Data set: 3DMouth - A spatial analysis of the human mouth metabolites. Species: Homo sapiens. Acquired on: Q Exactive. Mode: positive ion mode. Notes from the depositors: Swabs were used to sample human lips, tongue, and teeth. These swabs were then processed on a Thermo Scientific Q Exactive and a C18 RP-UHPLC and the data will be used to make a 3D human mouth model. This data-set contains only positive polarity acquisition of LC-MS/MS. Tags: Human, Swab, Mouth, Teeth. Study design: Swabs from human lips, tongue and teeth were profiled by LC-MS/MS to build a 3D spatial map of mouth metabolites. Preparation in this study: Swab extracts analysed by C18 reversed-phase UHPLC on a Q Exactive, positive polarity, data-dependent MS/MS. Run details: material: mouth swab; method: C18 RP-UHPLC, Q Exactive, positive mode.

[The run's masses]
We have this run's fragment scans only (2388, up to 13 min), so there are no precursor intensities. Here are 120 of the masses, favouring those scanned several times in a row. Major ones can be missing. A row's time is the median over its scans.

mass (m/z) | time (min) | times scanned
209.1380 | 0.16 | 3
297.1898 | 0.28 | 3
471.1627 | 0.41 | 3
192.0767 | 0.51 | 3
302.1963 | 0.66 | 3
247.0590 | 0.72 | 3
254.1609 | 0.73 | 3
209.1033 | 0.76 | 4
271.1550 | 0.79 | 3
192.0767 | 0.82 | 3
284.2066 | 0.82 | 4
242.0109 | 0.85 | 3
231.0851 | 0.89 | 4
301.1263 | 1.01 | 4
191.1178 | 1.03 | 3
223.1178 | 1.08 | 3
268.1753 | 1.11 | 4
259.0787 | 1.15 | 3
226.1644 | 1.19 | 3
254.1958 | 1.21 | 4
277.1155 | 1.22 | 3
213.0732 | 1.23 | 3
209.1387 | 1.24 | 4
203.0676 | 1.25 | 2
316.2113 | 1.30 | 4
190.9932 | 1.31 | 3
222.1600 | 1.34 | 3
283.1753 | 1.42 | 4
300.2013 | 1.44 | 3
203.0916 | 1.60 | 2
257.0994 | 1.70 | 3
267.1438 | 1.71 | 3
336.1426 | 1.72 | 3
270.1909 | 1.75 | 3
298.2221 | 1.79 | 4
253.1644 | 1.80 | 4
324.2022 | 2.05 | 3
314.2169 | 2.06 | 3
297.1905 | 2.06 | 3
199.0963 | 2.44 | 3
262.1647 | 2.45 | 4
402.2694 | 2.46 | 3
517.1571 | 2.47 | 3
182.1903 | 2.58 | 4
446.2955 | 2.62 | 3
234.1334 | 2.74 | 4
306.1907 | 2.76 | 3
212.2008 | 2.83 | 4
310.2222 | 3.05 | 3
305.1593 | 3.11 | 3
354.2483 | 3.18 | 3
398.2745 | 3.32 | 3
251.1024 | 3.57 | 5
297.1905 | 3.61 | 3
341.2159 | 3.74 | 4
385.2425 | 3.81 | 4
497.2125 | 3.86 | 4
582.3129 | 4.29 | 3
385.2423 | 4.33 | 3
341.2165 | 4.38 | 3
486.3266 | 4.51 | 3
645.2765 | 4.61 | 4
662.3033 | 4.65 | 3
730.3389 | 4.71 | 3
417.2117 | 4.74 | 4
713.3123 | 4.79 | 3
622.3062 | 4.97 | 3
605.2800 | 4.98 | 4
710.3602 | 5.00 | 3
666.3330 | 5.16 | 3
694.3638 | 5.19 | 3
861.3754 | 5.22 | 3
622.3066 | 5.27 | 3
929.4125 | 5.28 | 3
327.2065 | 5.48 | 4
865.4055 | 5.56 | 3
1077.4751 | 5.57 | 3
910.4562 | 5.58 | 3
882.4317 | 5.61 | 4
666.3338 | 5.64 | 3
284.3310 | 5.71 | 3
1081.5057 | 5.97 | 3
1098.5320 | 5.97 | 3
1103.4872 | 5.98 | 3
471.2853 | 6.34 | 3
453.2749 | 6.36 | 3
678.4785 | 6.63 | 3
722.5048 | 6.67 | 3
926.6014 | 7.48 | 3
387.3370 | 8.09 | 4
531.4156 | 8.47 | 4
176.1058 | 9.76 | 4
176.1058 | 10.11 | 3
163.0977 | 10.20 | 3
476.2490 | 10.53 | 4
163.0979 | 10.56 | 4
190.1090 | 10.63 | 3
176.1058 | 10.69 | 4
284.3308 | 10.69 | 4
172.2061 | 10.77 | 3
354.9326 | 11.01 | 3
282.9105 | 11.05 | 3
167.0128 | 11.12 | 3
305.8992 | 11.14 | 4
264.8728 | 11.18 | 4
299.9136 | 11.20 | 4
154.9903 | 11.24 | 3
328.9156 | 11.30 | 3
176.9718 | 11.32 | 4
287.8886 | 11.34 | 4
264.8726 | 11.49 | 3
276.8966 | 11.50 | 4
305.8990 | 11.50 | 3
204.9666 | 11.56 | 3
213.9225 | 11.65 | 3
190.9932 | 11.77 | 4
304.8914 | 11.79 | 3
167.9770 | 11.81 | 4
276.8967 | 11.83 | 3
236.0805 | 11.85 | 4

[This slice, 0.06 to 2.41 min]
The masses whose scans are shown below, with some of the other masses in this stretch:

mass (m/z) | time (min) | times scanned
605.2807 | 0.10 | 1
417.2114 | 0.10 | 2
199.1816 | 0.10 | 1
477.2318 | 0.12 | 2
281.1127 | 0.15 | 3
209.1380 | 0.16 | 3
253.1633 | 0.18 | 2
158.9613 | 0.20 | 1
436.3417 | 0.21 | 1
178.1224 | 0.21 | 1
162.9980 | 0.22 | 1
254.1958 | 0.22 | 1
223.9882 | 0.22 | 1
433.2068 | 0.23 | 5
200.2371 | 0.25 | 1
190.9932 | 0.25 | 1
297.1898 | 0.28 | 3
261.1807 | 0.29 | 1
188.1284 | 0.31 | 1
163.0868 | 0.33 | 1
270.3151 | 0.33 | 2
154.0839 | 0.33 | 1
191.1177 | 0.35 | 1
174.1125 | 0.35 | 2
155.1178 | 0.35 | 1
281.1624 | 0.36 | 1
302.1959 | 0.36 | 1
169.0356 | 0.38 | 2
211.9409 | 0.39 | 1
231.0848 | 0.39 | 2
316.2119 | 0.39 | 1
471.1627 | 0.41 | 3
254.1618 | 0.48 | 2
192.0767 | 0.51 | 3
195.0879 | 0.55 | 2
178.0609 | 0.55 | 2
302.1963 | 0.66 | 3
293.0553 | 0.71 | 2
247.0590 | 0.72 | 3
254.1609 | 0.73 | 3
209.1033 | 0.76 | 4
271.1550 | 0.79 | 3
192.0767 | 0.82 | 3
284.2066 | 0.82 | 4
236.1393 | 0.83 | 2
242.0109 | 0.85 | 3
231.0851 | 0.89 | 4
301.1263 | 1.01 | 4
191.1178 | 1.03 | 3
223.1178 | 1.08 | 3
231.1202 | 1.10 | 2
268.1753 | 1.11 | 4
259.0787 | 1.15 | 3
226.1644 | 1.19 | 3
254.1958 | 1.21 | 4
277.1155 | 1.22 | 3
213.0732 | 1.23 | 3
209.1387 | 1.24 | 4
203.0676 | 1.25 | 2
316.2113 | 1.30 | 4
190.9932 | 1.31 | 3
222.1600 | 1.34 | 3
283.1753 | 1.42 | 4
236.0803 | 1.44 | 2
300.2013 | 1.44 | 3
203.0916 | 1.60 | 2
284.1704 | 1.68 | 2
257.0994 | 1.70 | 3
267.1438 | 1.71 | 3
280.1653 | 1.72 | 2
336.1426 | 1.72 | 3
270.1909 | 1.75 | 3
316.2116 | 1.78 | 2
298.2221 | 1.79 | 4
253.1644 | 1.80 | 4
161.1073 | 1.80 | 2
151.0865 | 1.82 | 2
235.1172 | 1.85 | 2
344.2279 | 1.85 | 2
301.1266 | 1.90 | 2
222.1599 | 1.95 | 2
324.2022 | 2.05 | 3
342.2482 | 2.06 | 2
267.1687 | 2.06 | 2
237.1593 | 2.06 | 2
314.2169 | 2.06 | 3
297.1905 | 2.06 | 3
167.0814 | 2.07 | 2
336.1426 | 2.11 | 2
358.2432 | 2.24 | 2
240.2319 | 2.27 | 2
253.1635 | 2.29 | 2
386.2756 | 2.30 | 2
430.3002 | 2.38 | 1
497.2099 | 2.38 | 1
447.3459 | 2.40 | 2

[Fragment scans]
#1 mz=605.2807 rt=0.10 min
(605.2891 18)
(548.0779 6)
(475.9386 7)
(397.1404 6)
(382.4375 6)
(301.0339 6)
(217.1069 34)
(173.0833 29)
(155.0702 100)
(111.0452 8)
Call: Best ion formula, uncertain: C28H45O14+.
Peaks: 111.0452: C6H7O2+; 217.1069: C10H17O5+; 301.0339: C15H9O7+; 605.2891: C28H45O14+ (precursor)

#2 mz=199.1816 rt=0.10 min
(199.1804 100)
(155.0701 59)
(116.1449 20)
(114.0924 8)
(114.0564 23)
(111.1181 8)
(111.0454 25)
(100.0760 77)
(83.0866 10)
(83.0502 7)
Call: Best ion formula, uncertain: C11H23N2O+. A better scan would help confirm this.
Peaks: 83.0502: C5H7O+; 83.0866: C6H11+; 100.0760: C5H10NO+; 111.1181: C8H15+; 114.0924: C6H12NO+; 116.1449: C7H18N+; 199.1804: C11H23N2O+ (precursor)

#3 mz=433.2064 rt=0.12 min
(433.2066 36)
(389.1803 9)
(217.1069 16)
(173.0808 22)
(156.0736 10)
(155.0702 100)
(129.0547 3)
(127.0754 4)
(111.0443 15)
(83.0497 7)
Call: [M+H]+ of C20H32O10; best candidate, uncertain: 1,4,7,14,17,20-hexaoxacyclohexacosane-8,13,21,26-tetrone, O=C1CCCCC(=O)OCCOCCOC(=O)CCCCC(=O)OCCOCCO1. Class: Carboxylic acids and derivatives.
Chance of each structure for C20H32O10 [M+H]+: 1,4,7,14,17,20-hexaoxacyclohexacosane-8,13,21,26-tetrone, O=C1CCCCC(=O)OCCOCCOC(=O)CCCCC(=O)OCCOCCO1, p=0.67; not listed, p=0.33
Peaks: 83.0497: C5H7O+; 111.0443: C6H7O2+; 127.0754: C7H11O2+; 217.1069: C10H17O5+; 389.1803: C18H29O9+; 433.2066: C20H33O10+ (precursor)

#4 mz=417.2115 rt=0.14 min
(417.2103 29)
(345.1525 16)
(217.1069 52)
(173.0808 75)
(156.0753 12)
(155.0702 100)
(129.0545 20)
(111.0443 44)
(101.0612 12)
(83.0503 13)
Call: Ion C20H33O9+, likely [M+H]+ of C20H32O9; structure open.
Chance of each structure for C20H32O9 [M+H]+: O=C1CCCCC(=O)OCCOCCOC(=O)CCCCC(=O)OCCCCO1 (in silico), p=0.12; CC1CCOC(=O)CCCCC(=O)OCCOCCOC(=O)CCCCC(=O)O1 (in silico), p=0.03; not listed, p=0.85
Peaks: 83.0503: C5H7O+; 101.0612: C5H9O2+; 111.0443: C6H7O2+; 129.0545: C6H9O3+; 217.1069: C10H17O5+; 345.1525: C16H25O8+; 417.2103: C20H33O9+ (precursor)

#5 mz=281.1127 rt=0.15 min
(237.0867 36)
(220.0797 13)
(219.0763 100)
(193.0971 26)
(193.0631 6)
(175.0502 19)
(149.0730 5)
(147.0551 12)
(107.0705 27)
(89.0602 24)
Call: Ranked ion formulas (unconfirmed): C13H17N2O5+, score 0.64. If right, neutral C13H16N2O5, [M+H]+. Assuming C13H17N2O5+: assigned product ions: 237.0867 C11H13N2O4+, 219.0763 C11H11N2O3+, 193.0971 C10H13N2O2+, 193.0631 C9H9N2O3+, 175.0502 C9H7N2O2+, 149.0730 C8H9N2O+, 147.0551 C8H7N2O+, 107.0705 C4H11O3+, 89.0602 C4H9O2+.

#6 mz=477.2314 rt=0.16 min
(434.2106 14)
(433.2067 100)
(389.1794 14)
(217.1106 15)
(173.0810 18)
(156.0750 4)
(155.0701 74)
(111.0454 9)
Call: Ion C22H37O11+, likely [M+H]+ of C22H36O11; structure open. A better scan would help confirm this.
Chance of each structure for C22H36O11 [M+H]+: O=C1CCCCC(=O)OCCOCCOC(=O)CCCCC(=O)OCCOCCOCCO1 (in silico), p=0.14; not listed, p=0.86
Peaks: 111.0454: C6H7O2+; 389.1794: C18H29O9+; 433.2067: C20H33O10+

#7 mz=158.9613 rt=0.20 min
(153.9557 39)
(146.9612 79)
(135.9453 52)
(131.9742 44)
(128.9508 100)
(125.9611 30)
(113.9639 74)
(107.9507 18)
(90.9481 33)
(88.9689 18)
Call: Reads as salt cluster ion.

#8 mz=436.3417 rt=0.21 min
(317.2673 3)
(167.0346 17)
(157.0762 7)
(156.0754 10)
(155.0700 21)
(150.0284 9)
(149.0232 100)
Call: Ion C26H46NO4+, likely [M+NH4]+ of C26H42O4; structure open. Class: Benzene and substituted derivatives. A better scan would help confirm this.
Chance of each structure for C26H42O4 [M+NH4]+: Dinonyl phthalate, CCCCCCCCCOC(=O)c1ccccc1C(=O)OCCCCCCCCC, p=0.07; dinonan-2-yl benzene-1,3-dicarboxylate, CCCCCCCC(C)OC(=O)c1cccc(C(=O)OC(C)CCCCCCC)c1, p=0.03; not listed, p=0.90
Peaks: 149.0232: C8H5O3+; 167.0346: C8H7O4+

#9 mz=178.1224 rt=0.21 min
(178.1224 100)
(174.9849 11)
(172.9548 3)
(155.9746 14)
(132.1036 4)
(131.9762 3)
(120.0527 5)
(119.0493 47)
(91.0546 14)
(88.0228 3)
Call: Best ion formula, uncertain: C11H16NO+.
Peaks: 91.0546: C7H7+; 119.0493: C8H7O+; 178.1224: C11H16NO+ (precursor)

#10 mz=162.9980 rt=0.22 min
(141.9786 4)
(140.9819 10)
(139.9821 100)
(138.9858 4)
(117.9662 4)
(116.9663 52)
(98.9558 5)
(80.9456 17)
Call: Reads as inorganic or metal-containing ion.

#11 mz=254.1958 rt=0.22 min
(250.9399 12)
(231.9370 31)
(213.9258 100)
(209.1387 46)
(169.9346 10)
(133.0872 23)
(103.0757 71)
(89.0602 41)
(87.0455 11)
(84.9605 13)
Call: Best ion formula, uncertain: C11H28NO5+.
Chance of each structure for C11H24O5 [M+NH4]+: 1-[2-[2-(2-ethoxyethoxy)ethoxy]ethoxy]-2-methoxyethane, CCOCCOCCOCCOCCOC, p=0.12; not listed, p=0.88
Peaks: 87.0455: C4H7O2+; 89.0602: C4H9O2+; 103.0757: C5H11O2+; 209.1387: C9H21O5+

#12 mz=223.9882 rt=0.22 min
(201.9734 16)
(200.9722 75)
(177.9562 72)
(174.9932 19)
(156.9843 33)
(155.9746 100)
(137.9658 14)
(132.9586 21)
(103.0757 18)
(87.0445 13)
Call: Reads as inorganic or metal-containing ion.

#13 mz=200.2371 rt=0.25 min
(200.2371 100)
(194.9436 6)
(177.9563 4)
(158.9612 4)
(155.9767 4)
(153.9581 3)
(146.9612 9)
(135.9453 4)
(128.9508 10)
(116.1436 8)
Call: Best ion formula, uncertain: C13H30N+. A better scan would help confirm this.

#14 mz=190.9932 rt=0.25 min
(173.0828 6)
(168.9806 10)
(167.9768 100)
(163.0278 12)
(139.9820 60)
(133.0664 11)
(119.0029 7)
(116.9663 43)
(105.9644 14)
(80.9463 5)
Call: Reads as inorganic or metal-containing ion.

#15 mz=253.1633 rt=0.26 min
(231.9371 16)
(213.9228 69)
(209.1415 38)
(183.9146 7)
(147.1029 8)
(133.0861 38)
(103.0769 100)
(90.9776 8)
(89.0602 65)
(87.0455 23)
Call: Tentatively 2,5,8,11,14-Pentaoxahexadecan-16-ol, COCCOCCOCCOCCOCCO or a related isomer (C11H24O6, [M+H]+).
Chance of each structure for C11H24O6 [M+H]+: 2,5,8,11,14-Pentaoxahexadecan-16-ol, COCCOCCOCCOCCOCCO, p=0.39; not listed, p=0.61
Peaks: 87.0455: C4H7O2+; 89.0602: C4H9O2+; 103.0769: C5H11O2+; 147.1029: C7H15O3+

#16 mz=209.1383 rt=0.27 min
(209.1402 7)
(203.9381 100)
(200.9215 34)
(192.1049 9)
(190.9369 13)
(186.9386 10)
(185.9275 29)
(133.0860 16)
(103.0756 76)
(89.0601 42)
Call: The ion is C9H21O5+. Some main peaks are unassigned, so the spectrum may be mixed.

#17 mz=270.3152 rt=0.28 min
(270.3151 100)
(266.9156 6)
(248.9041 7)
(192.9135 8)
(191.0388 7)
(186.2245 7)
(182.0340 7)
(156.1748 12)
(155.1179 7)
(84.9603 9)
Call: The ion is C18H40N+. A better scan would help confirm this.

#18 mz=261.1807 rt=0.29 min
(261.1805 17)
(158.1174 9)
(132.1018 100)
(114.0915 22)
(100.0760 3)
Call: Best ion formula, uncertain: C12H25N2O4+.
Peaks: 114.0915: C6H12NO+; 132.1018: C6H14NO2+; 158.1174: C8H16NO2+; 261.1805: C12H25N2O4+ (precursor)

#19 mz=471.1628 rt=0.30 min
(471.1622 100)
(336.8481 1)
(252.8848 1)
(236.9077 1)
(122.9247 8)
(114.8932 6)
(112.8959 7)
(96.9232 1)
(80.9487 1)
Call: Best ion formula, uncertain: C20H32KO10+. Another ion of the same compound would help confirm this.

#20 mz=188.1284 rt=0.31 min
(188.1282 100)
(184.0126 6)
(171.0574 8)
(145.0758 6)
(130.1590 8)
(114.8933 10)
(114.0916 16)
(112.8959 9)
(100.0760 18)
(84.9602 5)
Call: Best ion formula, uncertain: C9H18NO3+.

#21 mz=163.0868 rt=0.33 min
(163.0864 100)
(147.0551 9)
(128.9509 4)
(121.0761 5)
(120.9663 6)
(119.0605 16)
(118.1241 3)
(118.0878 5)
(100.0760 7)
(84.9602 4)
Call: Ion C9H11N2O+, likely [M+H]+ of C9H10N2O; structure open.

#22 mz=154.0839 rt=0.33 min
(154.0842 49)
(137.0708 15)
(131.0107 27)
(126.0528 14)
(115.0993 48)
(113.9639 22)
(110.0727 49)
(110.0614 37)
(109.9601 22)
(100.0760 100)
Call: Best ion formula, uncertain: C6H13NNaO2+.

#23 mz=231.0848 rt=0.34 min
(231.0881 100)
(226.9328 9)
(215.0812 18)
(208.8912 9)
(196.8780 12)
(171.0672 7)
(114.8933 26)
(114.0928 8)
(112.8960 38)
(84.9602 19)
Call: Best ion formula, uncertain: C9H12N4NaO2+. Another ion of the same compound would help confirm this.

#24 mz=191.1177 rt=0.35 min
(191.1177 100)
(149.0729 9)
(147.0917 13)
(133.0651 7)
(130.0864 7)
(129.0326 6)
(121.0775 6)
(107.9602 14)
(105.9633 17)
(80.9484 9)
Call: Best ion formula, uncertain: C11H15N2O+.

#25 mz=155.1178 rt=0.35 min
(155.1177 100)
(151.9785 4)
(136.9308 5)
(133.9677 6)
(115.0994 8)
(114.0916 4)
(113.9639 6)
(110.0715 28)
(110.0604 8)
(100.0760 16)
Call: Ion C8H15N2O+, likely [M+H]+ of C8H14N2O; structure open.
Peaks: 100.0760: C5H10NO+; 110.0604: C6H8NO+; 114.0916: C6H12NO+; 155.1177: C8H15N2O+ (precursor)

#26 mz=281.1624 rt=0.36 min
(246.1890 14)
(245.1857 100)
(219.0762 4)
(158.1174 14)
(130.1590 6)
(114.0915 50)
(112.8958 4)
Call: Neutral losses: HCl to 245.1857. Low-mass fragments fit 130.1590 C8H20N+.

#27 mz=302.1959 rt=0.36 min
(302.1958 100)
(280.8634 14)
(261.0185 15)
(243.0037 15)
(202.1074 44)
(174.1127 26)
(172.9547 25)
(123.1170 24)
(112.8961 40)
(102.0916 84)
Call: Best ion formula, uncertain: C15H28NO5+.
Peaks: 102.0916: C5H12NO+; 123.1170: C9H15+; 174.1127: C8H16NO3+; 202.1074: C9H16NO4+; 302.1958: C15H28NO5+ (precursor)

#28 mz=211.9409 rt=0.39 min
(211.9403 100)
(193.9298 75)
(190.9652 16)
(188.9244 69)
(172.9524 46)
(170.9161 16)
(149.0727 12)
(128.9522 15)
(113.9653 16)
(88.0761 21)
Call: Likely iron adduct ion: FeC3H7NO4Cl+.

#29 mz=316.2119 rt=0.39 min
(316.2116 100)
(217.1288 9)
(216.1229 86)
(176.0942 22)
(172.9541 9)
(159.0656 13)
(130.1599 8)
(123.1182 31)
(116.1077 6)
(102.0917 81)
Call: [M+H]+ of C16H29NO5; best candidate, uncertain: COC(=O)CCC(=O)OCCN1C(C)(C)CC(O)CC1(C)C. Class: Fatty Acyls.
Chance of each structure for C16H29NO5 [M+H]+: COC(=O)CCC(=O)OCCN1C(C)(C)CC(O)CC1(C)C, p=0.61; C=C(CC(=O)OC)OOCCN1C(C)(C)CC(O)CC1(C)C, p=0.07; COC(=O)CCC(=O)OCCN1C(C)(C)CCC(O)C1(C)C, p=0.05; not listed, p=0.27
Peaks: 102.0917: C5H12NO+; 116.1077: C6H14NO+; 123.1182: C9H15+; 130.1599: C8H20N+; 159.0656: C7H11O4+; 176.0942: C7H14NO4+; 216.1229: C10H18NO4+; 316.2116: C16H30NO5+ (precursor)

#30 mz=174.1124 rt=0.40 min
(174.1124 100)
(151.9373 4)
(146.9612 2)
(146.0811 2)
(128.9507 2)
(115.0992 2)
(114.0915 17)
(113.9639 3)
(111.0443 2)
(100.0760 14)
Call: Ion C8H16NO3+, likely [M+H]+ of C8H15NO3; structure open.
Peaks: 100.0760: C5H10NO+; 111.0443: C6H7O2+; 114.0915: C6H12NO+; 146.0811: C6H12NO3+; 174.1124: C8H16NO3+ (precursor)

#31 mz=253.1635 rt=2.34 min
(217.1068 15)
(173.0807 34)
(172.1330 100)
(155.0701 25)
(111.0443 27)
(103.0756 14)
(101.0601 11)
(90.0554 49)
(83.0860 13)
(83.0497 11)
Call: The ion is C11H25O6+. A better scan would help confirm this. Some main peaks are unassigned, so the spectrum may be mixed.

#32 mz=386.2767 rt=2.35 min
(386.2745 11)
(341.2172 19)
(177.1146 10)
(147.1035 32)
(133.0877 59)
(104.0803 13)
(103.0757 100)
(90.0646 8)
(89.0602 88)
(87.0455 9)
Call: Best ion formula, uncertain: C17H40NO8+.
Peaks: 87.0455: C4H7O2+; 89.0602: C4H9O2+; 103.0757: C5H11O2+; 147.1035: C7H15O3+; 341.2172: C15H33O8+; 386.2745: C17H40NO8+ (precursor)

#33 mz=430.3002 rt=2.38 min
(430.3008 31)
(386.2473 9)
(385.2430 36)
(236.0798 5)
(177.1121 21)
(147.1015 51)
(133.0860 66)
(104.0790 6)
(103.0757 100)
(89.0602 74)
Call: Neutral losses: C2H7N to 385.2430. Low-mass fragments fit 89.0602 C4H9O2+.

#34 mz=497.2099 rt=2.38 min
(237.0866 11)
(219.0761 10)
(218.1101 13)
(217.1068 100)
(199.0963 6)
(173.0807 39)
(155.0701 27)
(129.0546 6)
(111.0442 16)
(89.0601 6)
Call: Likely magnesium adduct ion: MgC17H37N4O9S+. A better scan would help confirm this.

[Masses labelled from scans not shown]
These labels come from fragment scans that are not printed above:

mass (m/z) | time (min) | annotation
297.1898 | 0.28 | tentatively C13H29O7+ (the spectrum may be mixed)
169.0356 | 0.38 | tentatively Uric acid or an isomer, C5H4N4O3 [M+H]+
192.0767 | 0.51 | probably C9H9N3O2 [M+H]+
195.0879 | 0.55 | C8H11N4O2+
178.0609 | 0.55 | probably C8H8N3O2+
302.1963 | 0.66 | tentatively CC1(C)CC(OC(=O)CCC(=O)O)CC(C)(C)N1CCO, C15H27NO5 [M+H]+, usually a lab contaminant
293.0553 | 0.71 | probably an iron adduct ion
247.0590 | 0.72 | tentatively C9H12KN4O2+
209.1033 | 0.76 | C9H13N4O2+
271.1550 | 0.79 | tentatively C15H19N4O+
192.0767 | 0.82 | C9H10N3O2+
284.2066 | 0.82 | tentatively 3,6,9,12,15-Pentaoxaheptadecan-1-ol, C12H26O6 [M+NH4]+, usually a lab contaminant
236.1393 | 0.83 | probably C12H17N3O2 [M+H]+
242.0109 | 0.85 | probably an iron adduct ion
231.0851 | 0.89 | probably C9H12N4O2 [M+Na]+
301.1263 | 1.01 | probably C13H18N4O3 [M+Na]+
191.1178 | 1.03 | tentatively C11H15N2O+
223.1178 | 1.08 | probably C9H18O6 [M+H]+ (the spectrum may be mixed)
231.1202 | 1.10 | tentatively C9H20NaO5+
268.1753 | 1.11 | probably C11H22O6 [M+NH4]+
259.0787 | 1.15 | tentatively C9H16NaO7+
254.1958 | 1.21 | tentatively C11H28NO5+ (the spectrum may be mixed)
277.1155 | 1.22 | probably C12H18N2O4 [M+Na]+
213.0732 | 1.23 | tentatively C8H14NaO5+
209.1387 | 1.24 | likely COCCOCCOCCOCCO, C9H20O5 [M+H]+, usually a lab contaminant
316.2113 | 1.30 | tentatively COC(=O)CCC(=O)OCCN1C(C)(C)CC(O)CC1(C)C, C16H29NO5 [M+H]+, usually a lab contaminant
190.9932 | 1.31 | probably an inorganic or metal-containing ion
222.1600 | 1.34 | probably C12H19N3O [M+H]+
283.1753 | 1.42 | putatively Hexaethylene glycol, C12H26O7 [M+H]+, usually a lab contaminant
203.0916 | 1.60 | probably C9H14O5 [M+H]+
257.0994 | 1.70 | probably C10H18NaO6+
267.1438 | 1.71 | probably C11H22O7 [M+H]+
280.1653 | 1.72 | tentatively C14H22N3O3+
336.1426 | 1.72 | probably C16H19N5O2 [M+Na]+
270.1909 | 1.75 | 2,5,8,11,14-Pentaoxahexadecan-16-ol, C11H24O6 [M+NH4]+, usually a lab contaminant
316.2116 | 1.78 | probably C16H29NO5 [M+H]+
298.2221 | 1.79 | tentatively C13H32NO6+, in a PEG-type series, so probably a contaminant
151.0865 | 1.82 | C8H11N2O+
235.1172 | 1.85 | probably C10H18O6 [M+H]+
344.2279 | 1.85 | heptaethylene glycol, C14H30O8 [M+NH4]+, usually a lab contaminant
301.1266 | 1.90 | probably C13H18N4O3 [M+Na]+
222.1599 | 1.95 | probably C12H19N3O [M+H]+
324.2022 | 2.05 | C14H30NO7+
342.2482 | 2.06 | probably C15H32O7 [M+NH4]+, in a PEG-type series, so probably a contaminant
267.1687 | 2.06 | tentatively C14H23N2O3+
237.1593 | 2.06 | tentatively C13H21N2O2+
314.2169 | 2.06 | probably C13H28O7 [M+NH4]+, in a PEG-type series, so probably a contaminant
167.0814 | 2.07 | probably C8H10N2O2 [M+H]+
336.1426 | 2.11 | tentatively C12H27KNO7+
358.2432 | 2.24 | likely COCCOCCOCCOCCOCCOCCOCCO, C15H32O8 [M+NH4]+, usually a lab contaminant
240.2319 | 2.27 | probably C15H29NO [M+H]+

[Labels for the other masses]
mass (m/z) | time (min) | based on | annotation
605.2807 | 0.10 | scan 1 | tentatively C28H45O14+
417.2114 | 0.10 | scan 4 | probably C20H32O9 [M+H]+
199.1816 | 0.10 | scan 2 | tentatively C11H23N2O+
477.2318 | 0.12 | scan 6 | probably C22H36O11 [M+H]+
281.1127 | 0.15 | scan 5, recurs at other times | unknown (perhaps background, or a peak's tail)
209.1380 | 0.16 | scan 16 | probably C9H21O5+ (the spectrum may be mixed)
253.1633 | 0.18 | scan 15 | tentatively 2,5,8,11,14-Pentaoxahexadecan-16-ol or an isomer, C11H24O6 [M+H]+, usually a lab contaminant
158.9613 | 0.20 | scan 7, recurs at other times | probably a salt cluster ion (perhaps background, or a peak's tail)
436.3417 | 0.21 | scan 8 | probably C26H42O4 [M+NH4]+
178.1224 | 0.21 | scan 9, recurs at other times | tentatively C11H16NO+ (perhaps background, or a peak's tail)
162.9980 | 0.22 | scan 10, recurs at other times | probably an inorganic or metal-containing ion (perhaps background, or a peak's tail)
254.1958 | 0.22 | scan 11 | tentatively C11H28NO5+
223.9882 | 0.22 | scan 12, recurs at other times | probably an inorganic or metal-containing ion (perhaps background, or a peak's tail)
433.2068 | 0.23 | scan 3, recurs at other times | tentatively 1,4,7,14,17,20-hexaoxacyclohexacosane-8,13,21,26-tetrone, C20H32O10 [M+H]+, usually a lab contaminant (perhaps background, or a peak's tail)
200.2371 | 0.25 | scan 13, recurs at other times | tentatively C13H30N+ (perhaps background, or a peak's tail)
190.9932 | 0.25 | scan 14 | probably an inorganic or metal-containing ion
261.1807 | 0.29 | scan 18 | tentatively C12H25N2O4+
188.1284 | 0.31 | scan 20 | tentatively C9H18NO3+
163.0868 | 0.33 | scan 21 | probably C9H10N2O [M+H]+
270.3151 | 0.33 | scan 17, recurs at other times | probably C18H40N+ (perhaps background, or a peak's tail)
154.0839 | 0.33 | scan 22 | tentatively C6H13NNaO2+
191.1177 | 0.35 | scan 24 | tentatively C11H15N2O+
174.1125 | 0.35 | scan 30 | probably C8H15NO3 [M+H]+
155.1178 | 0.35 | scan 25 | probably C8H14N2O [M+H]+
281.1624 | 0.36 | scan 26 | unknown
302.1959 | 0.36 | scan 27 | tentatively C15H28NO5+
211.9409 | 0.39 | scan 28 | probably an iron adduct ion
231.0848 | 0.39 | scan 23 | tentatively C9H12N4NaO2+
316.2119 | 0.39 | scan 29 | tentatively COC(=O)CCC(=O)OCCN1C(C)(C)CC(O)CC1(C)C, C16H29NO5 [M+H]+, usually a lab contaminant
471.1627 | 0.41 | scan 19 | tentatively C20H32KO10+
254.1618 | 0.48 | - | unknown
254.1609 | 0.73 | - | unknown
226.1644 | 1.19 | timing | probably [M+NH4]+ of the molecule that gives 209.1387 (likely COCCOCCOCCOCCO), usually a lab contaminant
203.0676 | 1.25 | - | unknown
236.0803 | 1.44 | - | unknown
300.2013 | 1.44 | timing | probably [M+NH4]+ of the molecule that gives 283.1753 (putatively Hexaethylene glycol), usually a lab contaminant
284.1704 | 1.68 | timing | probably [M+NH4]+ of the molecule that gives 267.1438 (C11H22O7)
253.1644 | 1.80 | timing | probably [M+H]+ of the molecule that gives 270.1909 (2,5,8,11,14-Pentaoxahexadecan-16-ol), usually a lab contaminant
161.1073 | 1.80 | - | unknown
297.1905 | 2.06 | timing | probably [M+H]+ of the molecule that gives 314.2169 (C13H28O7), in a PEG-type series, so probably a contaminant
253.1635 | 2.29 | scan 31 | probably C11H25O6+ (the spectrum may be mixed), in a PEG-type series, so probably a contaminant
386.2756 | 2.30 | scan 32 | tentatively C17H40NO8+, in a PEG-type series, so probably a contaminant
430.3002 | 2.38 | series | probably an ethoxylated polymer, one of a series 44.026 Da apart in neutral mass
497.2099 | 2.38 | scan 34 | probably a magnesium adduct ion
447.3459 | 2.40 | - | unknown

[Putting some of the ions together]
- At 1.24 min, 2 masses probably come from one molecule, likely COCCOCCOCCOCCO (C9H20O5), usually a lab contaminant: 209.1387 [M+H]+ and 226.1644 [M+NH4]+.
- At 1.42 min, 2 masses probably come from one molecule, putatively Hexaethylene glycol (C12H26O7), usually a lab contaminant: 283.1753 [M+H]+ and 300.2013 [M+NH4]+.
- At 1.71 min, 2 masses probably come from one molecule, C11H22O7: 267.1438 [M+H]+ and 284.1704 [M+NH4]+.
- At 1.75 min, 2 masses probably come from one molecule, 2,5,8,11,14-Pentaoxahexadecan-16-ol (C11H24O6), usually a lab contaminant: 270.1909 [M+NH4]+ and 253.1644 [M+H]+.
- At 2.06 min, 2 masses probably come from one molecule, C13H28O7, in a PEG-type series, so probably a contaminant: 314.2169 [M+NH4]+ and 297.1905 [M+H]+.